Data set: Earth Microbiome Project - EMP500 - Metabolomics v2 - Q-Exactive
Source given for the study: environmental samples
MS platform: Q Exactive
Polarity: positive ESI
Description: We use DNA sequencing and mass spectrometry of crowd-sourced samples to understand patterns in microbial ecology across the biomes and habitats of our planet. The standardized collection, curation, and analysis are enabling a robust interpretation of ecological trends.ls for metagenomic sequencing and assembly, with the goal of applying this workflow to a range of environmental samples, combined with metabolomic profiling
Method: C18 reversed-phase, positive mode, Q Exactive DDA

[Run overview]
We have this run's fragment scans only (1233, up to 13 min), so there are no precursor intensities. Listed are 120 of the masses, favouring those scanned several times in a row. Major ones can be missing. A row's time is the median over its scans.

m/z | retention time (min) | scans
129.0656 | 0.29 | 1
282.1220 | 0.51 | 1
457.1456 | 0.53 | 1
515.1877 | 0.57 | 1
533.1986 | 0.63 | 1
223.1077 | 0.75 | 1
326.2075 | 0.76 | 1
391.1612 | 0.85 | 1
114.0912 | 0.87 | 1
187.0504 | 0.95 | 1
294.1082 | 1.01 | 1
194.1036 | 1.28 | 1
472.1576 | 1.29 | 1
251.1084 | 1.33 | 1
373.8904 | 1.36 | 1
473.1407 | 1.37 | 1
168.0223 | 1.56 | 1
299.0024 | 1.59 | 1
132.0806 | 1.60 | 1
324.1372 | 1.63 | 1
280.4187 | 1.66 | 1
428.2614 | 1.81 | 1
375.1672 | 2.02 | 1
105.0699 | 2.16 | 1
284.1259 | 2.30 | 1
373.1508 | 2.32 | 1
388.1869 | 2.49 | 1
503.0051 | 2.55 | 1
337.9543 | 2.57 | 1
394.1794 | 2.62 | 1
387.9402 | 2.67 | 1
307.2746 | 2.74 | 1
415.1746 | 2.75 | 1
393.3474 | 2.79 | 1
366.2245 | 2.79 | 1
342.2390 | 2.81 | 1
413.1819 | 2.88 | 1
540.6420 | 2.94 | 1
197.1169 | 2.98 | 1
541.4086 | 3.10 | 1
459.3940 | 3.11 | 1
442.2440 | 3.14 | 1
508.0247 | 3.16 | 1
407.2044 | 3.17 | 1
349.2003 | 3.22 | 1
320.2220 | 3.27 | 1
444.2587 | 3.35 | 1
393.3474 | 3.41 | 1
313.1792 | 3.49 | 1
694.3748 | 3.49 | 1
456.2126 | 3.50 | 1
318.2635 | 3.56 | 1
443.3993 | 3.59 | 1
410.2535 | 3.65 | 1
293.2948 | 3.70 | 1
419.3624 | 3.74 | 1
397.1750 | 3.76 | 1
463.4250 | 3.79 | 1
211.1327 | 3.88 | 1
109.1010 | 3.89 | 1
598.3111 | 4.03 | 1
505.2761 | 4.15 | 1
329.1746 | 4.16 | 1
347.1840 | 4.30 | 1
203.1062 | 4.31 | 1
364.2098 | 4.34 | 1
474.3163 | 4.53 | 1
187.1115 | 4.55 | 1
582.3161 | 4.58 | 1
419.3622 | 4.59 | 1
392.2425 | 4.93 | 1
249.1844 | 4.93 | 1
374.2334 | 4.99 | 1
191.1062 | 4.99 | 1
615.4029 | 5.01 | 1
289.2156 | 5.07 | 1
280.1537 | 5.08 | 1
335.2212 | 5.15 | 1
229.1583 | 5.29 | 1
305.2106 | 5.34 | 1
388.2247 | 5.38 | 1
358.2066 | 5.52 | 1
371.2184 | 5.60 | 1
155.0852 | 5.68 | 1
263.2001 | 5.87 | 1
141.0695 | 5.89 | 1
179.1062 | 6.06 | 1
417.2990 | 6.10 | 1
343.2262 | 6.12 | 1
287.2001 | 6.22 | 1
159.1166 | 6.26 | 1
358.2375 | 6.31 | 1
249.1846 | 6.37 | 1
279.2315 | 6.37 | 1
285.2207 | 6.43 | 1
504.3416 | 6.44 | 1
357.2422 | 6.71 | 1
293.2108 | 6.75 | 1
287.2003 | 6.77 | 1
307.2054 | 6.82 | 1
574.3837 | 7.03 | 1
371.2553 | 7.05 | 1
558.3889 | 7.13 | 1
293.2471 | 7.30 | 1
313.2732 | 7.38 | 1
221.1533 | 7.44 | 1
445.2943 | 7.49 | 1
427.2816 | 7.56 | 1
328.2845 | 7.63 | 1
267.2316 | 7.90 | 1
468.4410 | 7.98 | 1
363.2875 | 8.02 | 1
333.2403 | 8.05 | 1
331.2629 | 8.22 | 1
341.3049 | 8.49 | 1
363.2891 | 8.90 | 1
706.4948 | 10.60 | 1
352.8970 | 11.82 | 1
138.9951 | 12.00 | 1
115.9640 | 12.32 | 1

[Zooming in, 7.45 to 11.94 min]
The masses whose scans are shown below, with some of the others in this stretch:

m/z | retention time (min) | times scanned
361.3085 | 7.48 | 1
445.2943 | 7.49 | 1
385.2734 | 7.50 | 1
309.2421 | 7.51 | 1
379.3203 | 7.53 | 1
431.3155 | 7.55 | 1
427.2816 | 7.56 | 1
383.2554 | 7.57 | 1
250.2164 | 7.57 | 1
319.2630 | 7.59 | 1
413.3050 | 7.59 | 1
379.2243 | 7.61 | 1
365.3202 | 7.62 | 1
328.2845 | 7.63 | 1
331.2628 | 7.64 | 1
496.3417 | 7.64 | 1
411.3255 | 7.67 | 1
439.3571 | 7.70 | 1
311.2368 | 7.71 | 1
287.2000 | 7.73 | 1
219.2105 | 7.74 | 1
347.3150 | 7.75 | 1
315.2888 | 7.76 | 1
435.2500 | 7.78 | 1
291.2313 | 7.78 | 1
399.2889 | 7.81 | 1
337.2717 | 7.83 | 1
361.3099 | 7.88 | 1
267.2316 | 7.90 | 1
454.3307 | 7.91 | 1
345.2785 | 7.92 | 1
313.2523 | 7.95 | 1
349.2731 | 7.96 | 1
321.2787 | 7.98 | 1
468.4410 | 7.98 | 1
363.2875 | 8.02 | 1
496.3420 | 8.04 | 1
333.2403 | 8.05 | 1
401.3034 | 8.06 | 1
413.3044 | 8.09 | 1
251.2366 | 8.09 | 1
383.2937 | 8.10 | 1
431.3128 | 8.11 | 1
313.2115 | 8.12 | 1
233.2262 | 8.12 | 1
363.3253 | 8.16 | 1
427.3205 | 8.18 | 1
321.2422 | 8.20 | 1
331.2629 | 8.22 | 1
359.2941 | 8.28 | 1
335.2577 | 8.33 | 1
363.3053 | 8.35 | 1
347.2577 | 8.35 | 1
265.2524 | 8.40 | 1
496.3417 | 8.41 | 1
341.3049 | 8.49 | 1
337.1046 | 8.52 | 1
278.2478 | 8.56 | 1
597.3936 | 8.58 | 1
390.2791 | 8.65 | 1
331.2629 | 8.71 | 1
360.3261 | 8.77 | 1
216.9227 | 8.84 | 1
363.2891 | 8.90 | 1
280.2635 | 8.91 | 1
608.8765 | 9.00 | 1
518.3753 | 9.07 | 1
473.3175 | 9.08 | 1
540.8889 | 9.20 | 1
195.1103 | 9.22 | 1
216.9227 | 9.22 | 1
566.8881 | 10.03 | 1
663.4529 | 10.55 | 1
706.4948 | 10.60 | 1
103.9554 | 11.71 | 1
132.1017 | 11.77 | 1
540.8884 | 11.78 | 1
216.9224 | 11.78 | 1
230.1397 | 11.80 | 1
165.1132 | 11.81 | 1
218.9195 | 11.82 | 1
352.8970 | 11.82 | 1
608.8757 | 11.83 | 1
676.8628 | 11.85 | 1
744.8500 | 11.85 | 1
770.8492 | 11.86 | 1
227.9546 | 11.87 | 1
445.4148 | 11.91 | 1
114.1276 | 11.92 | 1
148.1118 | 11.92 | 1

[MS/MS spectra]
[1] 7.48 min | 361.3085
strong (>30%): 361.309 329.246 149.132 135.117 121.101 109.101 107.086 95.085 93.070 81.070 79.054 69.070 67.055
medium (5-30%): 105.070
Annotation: Likely the lipid FA 24:4 (C24H40O2, [M+H]+).
Peak assignments:
m/z 361.309 C24H41O2+ precursor
m/z 149.132 C11H17+
m/z 135.117 C10H15+
m/z 121.101 C9H13+
m/z 109.101 C8H13+
m/z 107.086 C8H11+
m/z 105.070 C8H9+
m/z 95.085 C7H11+
m/z 93.070 C7H9+
m/z 81.070 C6H9+
m/z 79.054 C6H7+
m/z 69.070 C5H9+
m/z 67.055 C5H7+

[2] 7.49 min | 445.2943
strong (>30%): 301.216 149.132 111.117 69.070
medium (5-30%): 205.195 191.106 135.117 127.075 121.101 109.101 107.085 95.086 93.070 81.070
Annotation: The ion is C27H41O5+.
Peak assignments:
m/z 301.216 C20H29O2+
m/z 205.195 C15H25+
m/z 191.106 C12H15O2+
m/z 149.132 C11H17+
m/z 135.117 C10H15+
m/z 127.075 C7H11O2+
m/z 121.101 C9H13+
m/z 111.117 C8H15+
m/z 109.101 C8H13+
m/z 107.085 C8H11+
m/z 95.086 C7H11+
m/z 93.070 C7H9+
m/z 81.070 C6H9+
m/z 69.070 C5H9+

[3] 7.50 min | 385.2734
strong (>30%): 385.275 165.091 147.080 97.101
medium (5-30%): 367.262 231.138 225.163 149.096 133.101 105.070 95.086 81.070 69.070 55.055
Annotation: The ion is C25H37O3+.
Peak assignments:
m/z 385.275 C25H37O3+ precursor
m/z 367.262 C25H35O2+ (H2O lost)
m/z 231.138 C15H19O2+
m/z 225.163 C17H21+
m/z 165.091 C10H13O2+
m/z 149.096 C10H13O+
m/z 147.080 C10H11O+
m/z 133.101 C10H13+
m/z 105.070 C8H9+
m/z 97.101 C7H13+
m/z 95.086 C7H11+
m/z 81.070 C6H9+
m/z 69.070 C5H9+
m/z 55.055 C4H7+

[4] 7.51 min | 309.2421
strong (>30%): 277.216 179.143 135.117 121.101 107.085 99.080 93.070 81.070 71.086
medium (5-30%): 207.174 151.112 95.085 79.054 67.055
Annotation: A weak lead: FA 18:3;O methyl ester, C19H32O3, [M+H]+.
Peak assignments:
m/z 277.216 C18H29O2+ (CH4O lost)
m/z 207.174 C14H23O+
m/z 179.143 C12H19O+
m/z 151.112 C10H15O+
m/z 135.117 C10H15+
m/z 121.101 C9H13+
m/z 107.085 C8H11+
m/z 99.080 C6H11O+
m/z 95.085 C7H11+
m/z 93.070 C7H9+
m/z 81.070 C6H9+
m/z 79.054 C6H7+
m/z 71.086 C5H11+
m/z 67.055 C5H7+

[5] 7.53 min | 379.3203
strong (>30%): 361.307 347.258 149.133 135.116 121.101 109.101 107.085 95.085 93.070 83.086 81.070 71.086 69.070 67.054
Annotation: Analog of FA 18:3;O; mass difference +84.0939, +C6H12. (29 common, 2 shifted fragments) That gives C24H42O3 ([M+H]+). Most simply C6H12 more (longer chain), position undetermined. The scaffold is a hypothesis.
Peak assignments:
m/z 149.133 C11H17+
m/z 135.116 C10H15+
m/z 121.101 C9H13+
m/z 109.101 C8H13+
m/z 107.085 C8H11+
m/z 95.085 C7H11+
m/z 93.070 C7H9+
m/z 83.086 C6H11+
m/z 81.070 C6H9+
m/z 71.086 C5H11+
m/z 69.070 C5H9+
m/z 67.054 C5H7+

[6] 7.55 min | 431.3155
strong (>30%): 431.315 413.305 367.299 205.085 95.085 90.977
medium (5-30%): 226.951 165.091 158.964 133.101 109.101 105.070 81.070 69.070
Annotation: The ion is C27H43O4+.
Peak assignments:
m/z 431.315 C27H43O4+ precursor
m/z 413.305 C27H41O3+ (H2O lost)
m/z 367.299 C26H39O+ (CH2O2 + H2O lost)
m/z 205.085 C12H13O3+
m/z 165.091 C10H13O2+
m/z 133.101 C10H13+
m/z 109.101 C8H13+
m/z 105.070 C8H9+
m/z 95.085 C7H11+
m/z 81.070 C6H9+
m/z 69.070 C5H9+

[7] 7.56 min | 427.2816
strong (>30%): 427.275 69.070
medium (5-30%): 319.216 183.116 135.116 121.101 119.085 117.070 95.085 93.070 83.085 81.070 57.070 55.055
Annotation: Ranked ion formulas (unconfirmed): C25H40NaO4+ 0.18. Fragments with one fitting formula: 135.116 C10H15+, 121.101 C9H13+, 119.085 C9H11+, 117.070 C9H9+, 95.085 C7H11+, 93.070 C7H9+, 83.085 C6H11+, 81.070 C6H9+, 69.070 C5H9+, 57.070 C4H9+, 55.055 C4H7+.

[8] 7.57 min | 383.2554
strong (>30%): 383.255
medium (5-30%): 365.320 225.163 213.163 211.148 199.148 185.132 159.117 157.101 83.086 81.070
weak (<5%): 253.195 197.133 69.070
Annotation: Ion formula probably C23H36NaO3+. Another ion of the same compound would help confirm this.
Peak assignments:
m/z 383.255 C23H36NaO3+ precursor
m/z 253.195 C19H25+
m/z 225.163 C17H21+
m/z 213.163 C16H21+
m/z 211.148 C16H19+
m/z 199.148 C15H19+
m/z 197.133 C15H17+
m/z 185.132 C14H17+
m/z 159.117 C12H15+
m/z 157.101 C12H13+
m/z 83.086 C6H11+
m/z 81.070 C6H9+
m/z 69.070 C5H9+

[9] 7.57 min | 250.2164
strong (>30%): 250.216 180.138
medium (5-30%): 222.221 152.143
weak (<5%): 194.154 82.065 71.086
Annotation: C16H28NO+; most likely C16H27NO as [M+H]+. No structure assigned.
Peak assignments:
m/z 250.216 C16H28NO+ precursor
m/z 222.221 C15H28N+ (CO lost)
m/z 180.138 C11H18NO+ (C5H10 lost)
m/z 152.143 C10H18N+ (C6H10O lost)
m/z 82.065 C5H8N+
m/z 71.086 C5H11+

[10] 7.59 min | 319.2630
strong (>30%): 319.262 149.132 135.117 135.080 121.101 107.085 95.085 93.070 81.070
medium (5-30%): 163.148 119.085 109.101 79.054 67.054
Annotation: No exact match. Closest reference: FA 20:3;O ([M+H-H2O]+ 305.2475), shifted by +14.0157 (+CH2). (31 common, 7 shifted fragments) Ion formula C21H35O2+. Likely change: one more CH2 (methylated form or homolog).
Peak assignments:
m/z 319.262 C21H35O2+ precursor
m/z 163.148 C12H19+
m/z 149.132 C11H17+
m/z 135.117 C10H15+
m/z 135.080 C9H11O+
m/z 121.101 C9H13+
m/z 119.085 C9H11+
m/z 109.101 C8H13+
m/z 107.085 C8H11+
m/z 95.085 C7H11+
m/z 93.070 C7H9+
m/z 81.070 C6H9+
m/z 79.054 C6H7+
m/z 67.054 C5H7+

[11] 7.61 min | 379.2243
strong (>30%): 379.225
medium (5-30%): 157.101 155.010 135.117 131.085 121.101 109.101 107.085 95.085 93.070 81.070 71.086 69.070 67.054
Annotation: Ion formula probably C23H32NaO3+. Another ion of the same compound would help confirm this.
Peak assignments:
m/z 379.225 C23H32NaO3+ precursor
m/z 157.101 C12H13+
m/z 135.117 C10H15+
m/z 121.101 C9H13+
m/z 109.101 C8H13+
m/z 107.085 C8H11+
m/z 95.085 C7H11+
m/z 93.070 C7H9+
m/z 81.070 C6H9+
m/z 71.086 C5H11+
m/z 69.070 C5H9+
m/z 67.054 C5H7+

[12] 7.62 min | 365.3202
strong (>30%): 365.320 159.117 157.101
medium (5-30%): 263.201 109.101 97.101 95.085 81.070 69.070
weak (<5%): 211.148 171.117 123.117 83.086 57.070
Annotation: Ion formula probably C27H41+.
Peak assignments:
m/z 365.320 C27H41+ precursor
m/z 211.148 C16H19+
m/z 171.117 C13H15+
m/z 159.117 C12H15+
m/z 157.101 C12H13+
m/z 123.117 C9H15+
m/z 109.101 C8H13+
m/z 97.101 C7H13+
m/z 95.085 C7H11+
m/z 83.086 C6H11+
m/z 81.070 C6H9+
m/z 69.070 C5H9+
m/z 57.070 C4H9+

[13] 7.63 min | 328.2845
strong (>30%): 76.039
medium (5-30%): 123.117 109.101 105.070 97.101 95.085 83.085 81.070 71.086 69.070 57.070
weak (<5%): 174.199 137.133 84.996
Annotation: C19H38NO3+; most likely C19H37NO3 as [M+H]+. No structure assigned.
Chance of each structure for C19H37NO3 [M+H]+:
Margaroylglycine, CCCCCCCCCCCCCCCCC(=O)NCC(=O)O: 21%
other: 79%
Peak assignments:
m/z 137.133 C10H17+
m/z 123.117 C9H15+
m/z 109.101 C8H13+
m/z 105.070 C8H9+
m/z 97.101 C7H13+
m/z 95.085 C7H11+
m/z 83.085 C6H11+
m/z 81.070 C6H9+
m/z 76.039 C2H6NO2+
m/z 71.086 C5H11+
m/z 69.070 C5H9+
m/z 57.070 C4H9+

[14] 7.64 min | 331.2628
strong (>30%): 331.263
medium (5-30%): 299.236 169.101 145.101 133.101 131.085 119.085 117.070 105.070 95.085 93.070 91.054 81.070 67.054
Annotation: The ion is C22H35O2+. Class: Fatty Acyls.
Peak assignments:
m/z 331.263 C22H35O2+ precursor
m/z 299.236 C21H31O+ (CH4O lost)
m/z 169.101 C13H13+
m/z 145.101 C11H13+
m/z 133.101 C10H13+
m/z 119.085 C9H11+
m/z 117.070 C9H9+
m/z 105.070 C8H9+
m/z 95.085 C7H11+
m/z 93.070 C7H9+
m/z 91.054 C7H7+
m/z 81.070 C6H9+
m/z 67.054 C5H7+

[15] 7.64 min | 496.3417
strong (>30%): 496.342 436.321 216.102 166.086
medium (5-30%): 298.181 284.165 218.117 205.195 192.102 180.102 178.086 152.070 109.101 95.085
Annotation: The ion is C31H46NO4+.
Peak assignments:
m/z 496.342 C31H46NO4+ precursor
m/z 436.321 C29H42NO2+ (C2H4O2 lost)
m/z 284.165 C18H22NO2+
m/z 218.117 C13H16NO2+
m/z 216.102 C13H14NO2+
m/z 205.195 C15H25+
m/z 192.102 C11H14NO2+
m/z 180.102 C10H14NO2+
m/z 178.086 C10H12NO2+
m/z 166.086 C9H12NO2+
m/z 152.070 C8H10NO2+
m/z 109.101 C8H13+
m/z 95.085 C7H11+

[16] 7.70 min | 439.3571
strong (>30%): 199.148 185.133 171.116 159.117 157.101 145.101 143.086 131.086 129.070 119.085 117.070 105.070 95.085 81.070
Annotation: The ion is C30H47O2+.
Peak assignments:
m/z 199.148 C15H19+
m/z 185.133 C14H17+
m/z 171.116 C13H15+
m/z 159.117 C12H15+
m/z 157.101 C12H13+
m/z 145.101 C11H13+
m/z 143.086 C11H11+
m/z 129.070 C10H9+
m/z 119.085 C9H11+
m/z 117.070 C9H9+
m/z 105.070 C8H9+
m/z 95.085 C7H11+
m/z 81.070 C6H9+

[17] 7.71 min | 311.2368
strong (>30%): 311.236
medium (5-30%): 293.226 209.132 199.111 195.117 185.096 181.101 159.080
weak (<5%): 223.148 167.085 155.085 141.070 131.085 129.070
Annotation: The ion is C22H31O+.
Peak assignments:
m/z 311.236 C22H31O+ precursor
m/z 293.226 C22H29+ (H2O lost)
m/z 223.148 C17H19+ (C5H12O lost)
m/z 209.132 C16H17+
m/z 199.111 C14H15O+
m/z 195.117 C15H15+
m/z 185.096 C13H13O+
m/z 181.101 C14H13+
m/z 167.085 C13H11+
m/z 159.080 C11H11O+
m/z 155.085 C12H11+
m/z 141.070 C11H9+
m/z 129.070 C10H9+

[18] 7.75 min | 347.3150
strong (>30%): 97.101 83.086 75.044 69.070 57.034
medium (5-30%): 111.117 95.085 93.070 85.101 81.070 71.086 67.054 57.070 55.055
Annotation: C20H43O4+; most likely C20H42O4 as [M+H]+. No structure assigned.
Chance of each structure for C20H42O4 [M+H]+:
3-(2-hydroxyheptadecoxy)propane-1,2-diol, CCCCCCCCCCCCCCCC(O)COCC(O)CO: 5%
1-O-(2R-methoxy-hexadecyl)-glycerol, CCCCCCCCCCCCCCC(COCC(O)CO)OC: 5%
other: 90%
Peak assignments:
m/z 111.117 C8H15+
m/z 97.101 C7H13+
m/z 95.085 C7H11+
m/z 93.070 C7H9+
m/z 85.101 C6H13+
m/z 83.086 C6H11+
m/z 81.070 C6H9+
m/z 75.044 C3H7O2+
m/z 71.086 C5H11+
m/z 69.070 C5H9+
m/z 67.054 C5H7+
m/z 57.070 C4H9+
m/z 57.034 C3H5O+
m/z 55.055 C4H7+

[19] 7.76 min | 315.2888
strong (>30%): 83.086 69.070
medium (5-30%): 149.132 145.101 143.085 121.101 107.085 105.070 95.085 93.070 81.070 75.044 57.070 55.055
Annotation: C19H39O3+; most likely C19H38O3 as [M+H]+. No structure assigned.
Peak assignments:
m/z 149.132 C11H17+
m/z 121.101 C9H13+
m/z 107.085 C8H11+
m/z 105.070 C8H9+
m/z 95.085 C7H11+
m/z 93.070 C7H9+
m/z 83.086 C6H11+
m/z 81.070 C6H9+
m/z 75.044 C3H7O2+
m/z 69.070 C5H9+
m/z 57.070 C4H9+
m/z 55.055 C4H7+

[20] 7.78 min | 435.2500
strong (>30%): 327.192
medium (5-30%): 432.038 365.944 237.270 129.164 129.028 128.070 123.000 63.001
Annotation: Ion formula probably C26H36NaO4+. Another ion of the same compound would help confirm this.
Peak assignments:
m/z 327.192 C19H28NaO3+
m/z 129.164 C9H21+

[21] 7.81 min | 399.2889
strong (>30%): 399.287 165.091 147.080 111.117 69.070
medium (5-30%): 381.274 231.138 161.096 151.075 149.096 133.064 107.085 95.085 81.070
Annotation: The ion is C26H39O3+.
Peak assignments:
m/z 399.287 C26H39O3+ precursor
m/z 231.138 C15H19O2+
m/z 165.091 C10H13O2+
m/z 161.096 C11H13O+
m/z 151.075 C9H11O2+
m/z 149.096 C10H13O+
m/z 147.080 C10H11O+
m/z 133.064 C9H9O+
m/z 111.117 C8H15+
m/z 107.085 C8H11+
m/z 95.085 C7H11+
m/z 81.070 C6H9+
m/z 69.070 C5H9+

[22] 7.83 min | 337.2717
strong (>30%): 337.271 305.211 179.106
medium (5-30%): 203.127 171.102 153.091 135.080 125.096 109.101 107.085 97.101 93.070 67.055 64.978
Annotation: Comes out with scan 19, and the two masses fit one molecule, C19H38O3, as [M+H]+ there and [M+Na]+ here. The ion is then C19H38NaO3+.

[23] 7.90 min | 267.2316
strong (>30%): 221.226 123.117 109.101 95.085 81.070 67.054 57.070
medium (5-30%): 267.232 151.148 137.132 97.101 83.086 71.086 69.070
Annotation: The ion is C17H31O2+.
Peak assignments:
m/z 267.232 C17H31O2+ precursor
m/z 221.226 C16H29+ (CH2O2 lost)
m/z 151.148 C11H19+
m/z 137.132 C10H17+
m/z 123.117 C9H15+
m/z 109.101 C8H13+
m/z 97.101 C7H13+
m/z 95.085 C7H11+
m/z 83.086 C6H11+
m/z 81.070 C6H9+
m/z 71.086 C5H11+
m/z 69.070 C5H9+
m/z 67.054 C5H7+
m/z 57.070 C4H9+

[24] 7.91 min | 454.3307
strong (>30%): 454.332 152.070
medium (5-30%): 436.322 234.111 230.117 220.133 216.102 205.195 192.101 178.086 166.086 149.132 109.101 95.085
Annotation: The ion is C29H44NO3+.
Peak assignments:
m/z 454.332 C29H44NO3+ precursor
m/z 230.117 C14H16NO2+
m/z 220.133 C13H18NO2+
m/z 216.102 C13H14NO2+
m/z 205.195 C15H25+
m/z 192.101 C11H14NO2+
m/z 178.086 C10H12NO2+
m/z 166.086 C9H12NO2+
m/z 152.070 C8H10NO2+
m/z 149.132 C11H17+
m/z 109.101 C8H13+
m/z 95.085 C7H11+

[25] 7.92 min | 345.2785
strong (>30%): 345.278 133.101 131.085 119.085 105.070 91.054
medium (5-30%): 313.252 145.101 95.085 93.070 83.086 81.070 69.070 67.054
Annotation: The ion is C23H37O2+.
Peak assignments:
m/z 345.278 C23H37O2+ precursor
m/z 313.252 C22H33O+ (CH4O lost)
m/z 145.101 C11H13+
m/z 133.101 C10H13+
m/z 119.085 C9H11+
m/z 105.070 C8H9+
m/z 95.085 C7H11+
m/z 93.070 C7H9+
m/z 91.054 C7H7+
m/z 83.086 C6H11+
m/z 81.070 C6H9+
m/z 69.070 C5H9+
m/z 67.054 C5H7+

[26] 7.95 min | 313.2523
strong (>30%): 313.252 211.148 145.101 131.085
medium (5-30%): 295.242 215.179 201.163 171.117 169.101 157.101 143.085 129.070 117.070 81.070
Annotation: The ion is C22H33O+.
Peak assignments:
m/z 313.252 C22H33O+ precursor
m/z 295.242 C22H31+ (H2O lost)
m/z 215.179 C16H23+ (C6H10O lost)
m/z 211.148 C16H19+
m/z 201.163 C15H21+
m/z 171.117 C13H15+
m/z 169.101 C13H13+
m/z 157.101 C12H13+
m/z 145.101 C11H13+
m/z 143.085 C11H11+
m/z 129.070 C10H9+
m/z 117.070 C9H9+
m/z 81.070 C6H9+

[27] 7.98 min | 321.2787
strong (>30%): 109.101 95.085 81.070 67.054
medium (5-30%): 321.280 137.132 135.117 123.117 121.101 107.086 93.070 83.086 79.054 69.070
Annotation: A weak lead: FA 20:2;O methyl ester, C21H38O3, [M+H-H2O]+.
Peak assignments:
m/z 321.280 C21H37O2+ precursor
m/z 137.132 C10H17+
m/z 135.117 C10H15+
m/z 123.117 C9H15+
m/z 121.101 C9H13+
m/z 109.101 C8H13+
m/z 107.086 C8H11+
m/z 95.085 C7H11+
m/z 93.070 C7H9+
m/z 83.086 C6H11+
m/z 81.070 C6H9+
m/z 79.054 C6H7+
m/z 69.070 C5H9+
m/z 67.054 C5H7+

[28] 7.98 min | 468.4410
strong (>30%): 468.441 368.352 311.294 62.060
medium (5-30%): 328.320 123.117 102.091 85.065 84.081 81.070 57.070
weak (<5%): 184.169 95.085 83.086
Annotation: [M+H]+ of C29H57NO3; probably CCCCCCCCCCCCCCCCCC(=O)OCCN1C(C)(C)CC(O)CC1(C)C or a near isomer.
Peak assignments:
m/z 468.441 C29H58NO3+ precursor
m/z 368.352 C23H46NO2+
m/z 328.320 C20H42NO2+
m/z 311.294 C20H39O2+
m/z 123.117 C9H15+
m/z 102.091 C5H12NO+
m/z 85.065 C5H9O+
m/z 84.081 C5H10N+
m/z 81.070 C6H9+
m/z 62.060 C2H8NO+
m/z 57.070 C4H9+

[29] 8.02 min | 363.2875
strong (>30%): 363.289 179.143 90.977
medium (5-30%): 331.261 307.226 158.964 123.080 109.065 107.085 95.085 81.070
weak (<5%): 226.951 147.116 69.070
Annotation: Tentatively methyl 11-(3,4-dimethyl-5-pentylfuran-2-yl)undec-10-enoate, CCCCCc1oc(C=CCCCCCCCCC(=O)OC)c(C)c1C or a related isomer (C23H38O3, [M+H]+).
Chance of each structure for C23H38O3 [M+H]+:
methyl 11-(3,4-dimethyl-5-pentylfuran-2-yl)undec-10-enoate, CCCCCc1oc(C=CCCCCCCCCC(=O)OC)c(C)c1C: 40%
other: 60%
Peak assignments:
m/z 363.289 C23H39O3+ precursor
m/z 307.226 C19H31O3+ (C4H8 lost)
m/z 179.143 C12H19O+
m/z 147.116 C11H15+
m/z 123.080 C8H11O+
m/z 109.065 C7H9O+
m/z 107.085 C8H11+
m/z 95.085 C7H11+
m/z 81.070 C6H9+
m/z 69.070 C5H9+

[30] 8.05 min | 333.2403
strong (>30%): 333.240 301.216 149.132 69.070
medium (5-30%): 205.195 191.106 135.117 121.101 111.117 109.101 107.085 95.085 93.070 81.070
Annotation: Ion formula probably C19H34NaO3+. Another ion of the same compound would help confirm this.
Peak assignments:
m/z 333.240 C19H34NaO3+ precursor
m/z 205.195 C15H25+
m/z 149.132 C11H17+
m/z 135.117 C10H15+
m/z 121.101 C9H13+
m/z 111.117 C8H15+
m/z 109.101 C8H13+
m/z 107.085 C8H11+
m/z 95.085 C7H11+
m/z 93.070 C7H9+
m/z 81.070 C6H9+
m/z 69.070 C5H9+

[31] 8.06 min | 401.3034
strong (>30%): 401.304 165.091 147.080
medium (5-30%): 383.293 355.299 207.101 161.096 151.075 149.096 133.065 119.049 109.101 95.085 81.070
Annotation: Ion formula probably C26H41O3+.
Peak assignments:
m/z 401.304 C26H41O3+ precursor
m/z 383.293 C26H39O2+ (H2O lost)
m/z 355.299 C25H39O+ (CH2O2 lost)
m/z 207.101 C12H15O3+
m/z 165.091 C10H13O2+
m/z 161.096 C11H13O+
m/z 151.075 C9H11O2+
m/z 149.096 C10H13O+
m/z 147.080 C10H11O+
m/z 133.065 C9H9O+
m/z 119.049 C8H7O+
m/z 109.101 C8H13+
m/z 95.085 C7H11+
m/z 81.070 C6H9+

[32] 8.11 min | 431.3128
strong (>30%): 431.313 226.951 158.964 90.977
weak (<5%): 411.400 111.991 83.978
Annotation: Ion formula probably C25H44NaO4+. Another ion of the same compound would help confirm this. Some main peaks are unassigned, so the spectrum may be mixed.

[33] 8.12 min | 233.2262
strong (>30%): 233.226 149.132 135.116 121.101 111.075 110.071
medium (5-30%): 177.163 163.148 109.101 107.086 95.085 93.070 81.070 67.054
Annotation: The ion is C17H29+.
Peak assignments:
m/z 233.226 C17H29+ precursor
m/z 177.163 C13H21+ (C4H8 lost)
m/z 163.148 C12H19+ (C5H10 lost)
m/z 149.132 C11H17+ (C6H12 lost)
m/z 135.116 C10H15+ (C7H14 lost)
m/z 121.101 C9H13+
m/z 109.101 C8H13+
m/z 107.086 C8H11+
m/z 95.085 C7H11+
m/z 93.070 C7H9+
m/z 81.070 C6H9+
m/z 67.054 C5H7+

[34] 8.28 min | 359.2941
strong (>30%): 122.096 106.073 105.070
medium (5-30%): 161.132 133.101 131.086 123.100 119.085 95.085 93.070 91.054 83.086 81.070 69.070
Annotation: The ion is C24H39O2+.
Chance of each structure for C24H38O2 [M+H]+:
12-[5]-ladderane-dodecanoic acid, O=C(O)CCCCCCCCCCCC1CC2C1C1C3C4CCC4C3C21: 13%
other: 87%
Peak assignments:
m/z 161.132 C12H17+
m/z 133.101 C10H13+
m/z 119.085 C9H11+
m/z 105.070 C8H9+
m/z 95.085 C7H11+
m/z 93.070 C7H9+
m/z 91.054 C7H7+
m/z 83.086 C6H11+
m/z 81.070 C6H9+
m/z 69.070 C5H9+

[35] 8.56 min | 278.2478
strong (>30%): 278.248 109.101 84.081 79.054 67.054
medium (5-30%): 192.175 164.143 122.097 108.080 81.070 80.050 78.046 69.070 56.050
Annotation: The ion is C18H32NO+.
Peak assignments:
m/z 278.248 C18H32NO+ precursor
m/z 192.175 C13H22N+ (C5H10O lost)
m/z 164.143 C11H18N+
m/z 122.097 C8H12N+
m/z 109.101 C8H13+
m/z 108.080 C7H10N+
m/z 84.081 C5H10N+
m/z 81.070 C6H9+
m/z 80.050 C5H6N+
m/z 79.054 C6H7+
m/z 69.070 C5H9+
m/z 67.054 C5H7+
m/z 56.050 C3H6N+

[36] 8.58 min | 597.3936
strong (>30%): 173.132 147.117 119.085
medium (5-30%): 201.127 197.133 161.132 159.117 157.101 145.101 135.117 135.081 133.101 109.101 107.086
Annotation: The ion is C40H53O4+.
Peak assignments:
m/z 201.127 C14H17O+
m/z 197.133 C15H17+
m/z 173.132 C13H17+
m/z 161.132 C12H17+
m/z 159.117 C12H15+
m/z 157.101 C12H13+
m/z 147.117 C11H15+
m/z 145.101 C11H13+
m/z 135.117 C10H15+
m/z 135.081 C9H11O+
m/z 133.101 C10H13+
m/z 119.085 C9H11+
m/z 109.101 C8H13+
m/z 107.086 C8H11+

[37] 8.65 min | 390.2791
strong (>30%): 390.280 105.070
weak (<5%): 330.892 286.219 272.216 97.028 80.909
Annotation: Ion formula probably C27H36NO+. Another ion of the same compound would help confirm this.
Peak assignments:
m/z 390.280 C27H36NO+ precursor
m/z 105.070 C8H9+

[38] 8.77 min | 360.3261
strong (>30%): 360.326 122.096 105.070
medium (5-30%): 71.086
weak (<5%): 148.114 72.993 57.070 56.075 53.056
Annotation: C24H42NO+; most likely C24H41NO as [M+H]+. No structure assigned.
Peak assignments:
m/z 360.326 C24H42NO+ precursor
m/z 122.096 C8H12N+
m/z 105.070 C8H9+
m/z 71.086 C5H11+
m/z 57.070 C4H9+

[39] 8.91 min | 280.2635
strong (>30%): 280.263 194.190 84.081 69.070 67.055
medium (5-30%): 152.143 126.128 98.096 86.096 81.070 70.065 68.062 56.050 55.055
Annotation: The ion is C18H34NO+.
Peak assignments:
m/z 280.263 C18H34NO+ precursor
m/z 194.190 C13H24N+ (C5H10O lost)
m/z 152.143 C10H18N+
m/z 126.128 C8H16N+
m/z 98.096 C6H12N+
m/z 86.096 C5H12N+
m/z 84.081 C5H10N+
m/z 81.070 C6H9+
m/z 70.065 C4H8N+
m/z 69.070 C5H9+
m/z 67.055 C5H7+
m/z 56.050 C3H6N+
m/z 55.055 C4H7+

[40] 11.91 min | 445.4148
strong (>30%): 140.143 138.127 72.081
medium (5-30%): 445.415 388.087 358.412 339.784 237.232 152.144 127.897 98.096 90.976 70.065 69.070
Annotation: Tentatively CC(C)=CCNCCCCN(CC=C(C)C)CC1C(C)=CCC2C(C)(C)C(O)CCC12C (C29H52N2O, [M+H]+).
Chance of each structure for C29H52N2O [M+H]+:
CC(C)=CCNCCCCN(CC=C(C)C)CC1C(C)=CCC2C(C)(C)C(O)CCC12C: 56%
other: 44%
Peak assignments:
m/z 445.415 C29H53N2O+ precursor
m/z 237.232 C15H29N2+
m/z 152.144 C10H18N+
m/z 140.143 C9H18N+
m/z 138.127 C9H16N+
m/z 98.096 C6H12N+
m/z 72.081 C4H10N+
m/z 70.065 C4H8N+
m/z 69.070 C5H9+

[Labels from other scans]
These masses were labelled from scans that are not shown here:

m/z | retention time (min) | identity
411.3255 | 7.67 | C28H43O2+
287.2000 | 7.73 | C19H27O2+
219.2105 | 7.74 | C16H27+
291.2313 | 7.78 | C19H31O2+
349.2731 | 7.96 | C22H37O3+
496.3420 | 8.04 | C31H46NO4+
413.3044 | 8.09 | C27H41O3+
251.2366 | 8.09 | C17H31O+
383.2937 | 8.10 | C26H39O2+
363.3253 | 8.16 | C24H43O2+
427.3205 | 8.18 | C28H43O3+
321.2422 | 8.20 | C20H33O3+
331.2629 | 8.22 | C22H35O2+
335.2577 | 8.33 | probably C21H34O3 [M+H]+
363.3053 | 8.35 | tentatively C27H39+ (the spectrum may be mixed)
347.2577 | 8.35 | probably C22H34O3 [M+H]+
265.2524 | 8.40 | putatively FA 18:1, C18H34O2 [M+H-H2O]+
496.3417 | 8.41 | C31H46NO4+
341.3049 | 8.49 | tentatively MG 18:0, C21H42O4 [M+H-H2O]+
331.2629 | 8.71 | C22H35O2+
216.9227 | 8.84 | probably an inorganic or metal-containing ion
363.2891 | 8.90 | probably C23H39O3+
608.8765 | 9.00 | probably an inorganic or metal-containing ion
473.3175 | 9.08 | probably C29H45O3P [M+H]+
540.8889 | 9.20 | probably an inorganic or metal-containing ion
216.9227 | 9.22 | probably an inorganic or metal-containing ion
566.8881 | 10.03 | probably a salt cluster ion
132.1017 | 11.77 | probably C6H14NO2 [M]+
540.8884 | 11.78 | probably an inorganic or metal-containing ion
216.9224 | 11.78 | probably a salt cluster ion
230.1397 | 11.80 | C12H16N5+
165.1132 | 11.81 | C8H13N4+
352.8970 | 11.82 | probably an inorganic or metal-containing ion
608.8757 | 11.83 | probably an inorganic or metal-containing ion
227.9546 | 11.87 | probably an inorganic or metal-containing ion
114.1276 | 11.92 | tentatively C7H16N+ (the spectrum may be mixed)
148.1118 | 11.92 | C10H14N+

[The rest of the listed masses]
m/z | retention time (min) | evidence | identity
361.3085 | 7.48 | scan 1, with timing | likely FA 24:4, C24H40O2 [M+H]+, though it may just be [M+H-H2O]+ of the molecule that gives 379.3203 (C24H42O3)
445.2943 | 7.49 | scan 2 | C27H41O5+
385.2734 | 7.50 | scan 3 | C25H37O3+
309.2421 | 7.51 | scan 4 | tentatively FA 18:3;O methyl ester, C19H32O3 [M+H]+
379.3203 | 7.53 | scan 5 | probably C24H42O3 [M+H]+
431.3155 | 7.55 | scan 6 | C27H43O4+
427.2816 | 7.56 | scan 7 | unknown
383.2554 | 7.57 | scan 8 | tentatively C23H36NaO3+
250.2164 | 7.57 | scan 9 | probably C16H27NO [M+H]+
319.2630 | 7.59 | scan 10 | C21H35O2+
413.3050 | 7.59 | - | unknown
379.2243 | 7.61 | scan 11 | tentatively C23H32NaO3+
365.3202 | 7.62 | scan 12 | tentatively C27H41+
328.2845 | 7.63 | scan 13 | probably C19H37NO3 [M+H]+
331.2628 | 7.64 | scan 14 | C22H35O2+
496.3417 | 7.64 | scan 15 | C31H46NO4+
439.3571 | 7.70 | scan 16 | C30H47O2+
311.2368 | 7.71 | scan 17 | C22H31O+
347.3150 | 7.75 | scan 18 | probably C20H42O4 [M+H]+
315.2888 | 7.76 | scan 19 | probably C19H38O3 [M+H]+
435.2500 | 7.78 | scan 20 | tentatively C26H36NaO4+
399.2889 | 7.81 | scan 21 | C26H39O3+
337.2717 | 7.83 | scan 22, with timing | probably [M+Na]+ of the molecule that gives 315.2888 (C19H38O3)
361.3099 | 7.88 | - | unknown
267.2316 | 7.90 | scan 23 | C17H31O2+
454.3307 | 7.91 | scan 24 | C29H44NO3+
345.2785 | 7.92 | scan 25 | C23H37O2+
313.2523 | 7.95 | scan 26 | C22H33O+
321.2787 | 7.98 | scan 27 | tentatively FA 20:2;O methyl ester, C21H38O3 [M+H-H2O]+
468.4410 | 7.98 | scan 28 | likely CCCCCCCCCCCCCCCCCC(=O)OCCN1C(C)(C)CC(O)CC1(C)C or an isomer, C29H57NO3 [M+H]+, usually a lab contaminant
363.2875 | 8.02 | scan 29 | tentatively methyl 11-(3,4-dimethyl-5-pentylfuran-2-yl)undec-10-enoate or an isomer, C23H38O3 [M+H]+
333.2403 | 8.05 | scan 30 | tentatively C19H34NaO3+
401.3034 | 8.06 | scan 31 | tentatively C26H41O3+
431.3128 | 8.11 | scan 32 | tentatively C25H44NaO4+ (the spectrum may be mixed)
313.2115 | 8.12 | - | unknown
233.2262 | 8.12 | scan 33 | C17H29+
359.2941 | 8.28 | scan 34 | C24H39O2+
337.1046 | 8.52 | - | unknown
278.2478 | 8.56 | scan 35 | C18H32NO+
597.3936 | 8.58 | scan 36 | C40H53O4+
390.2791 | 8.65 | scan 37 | tentatively C27H36NO+
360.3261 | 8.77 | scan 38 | probably C24H41NO [M+H]+
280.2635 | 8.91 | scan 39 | C18H34NO+
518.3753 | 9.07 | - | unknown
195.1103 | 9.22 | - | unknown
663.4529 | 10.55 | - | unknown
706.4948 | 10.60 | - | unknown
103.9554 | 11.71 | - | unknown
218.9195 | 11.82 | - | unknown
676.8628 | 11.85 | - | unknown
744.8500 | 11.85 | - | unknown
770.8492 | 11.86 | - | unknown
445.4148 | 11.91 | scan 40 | tentatively CC(C)=CCNCCCCN(CC=C(C)C)CC1C(C)=CCC2C(C)(C)C(O)CCC12C, C29H52N2O [M+H]+

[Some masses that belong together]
- At 7.76 min, 2 masses probably come from one molecule, C19H38O3: 315.2888 [M+H]+ and 337.2717 [M+Na]+.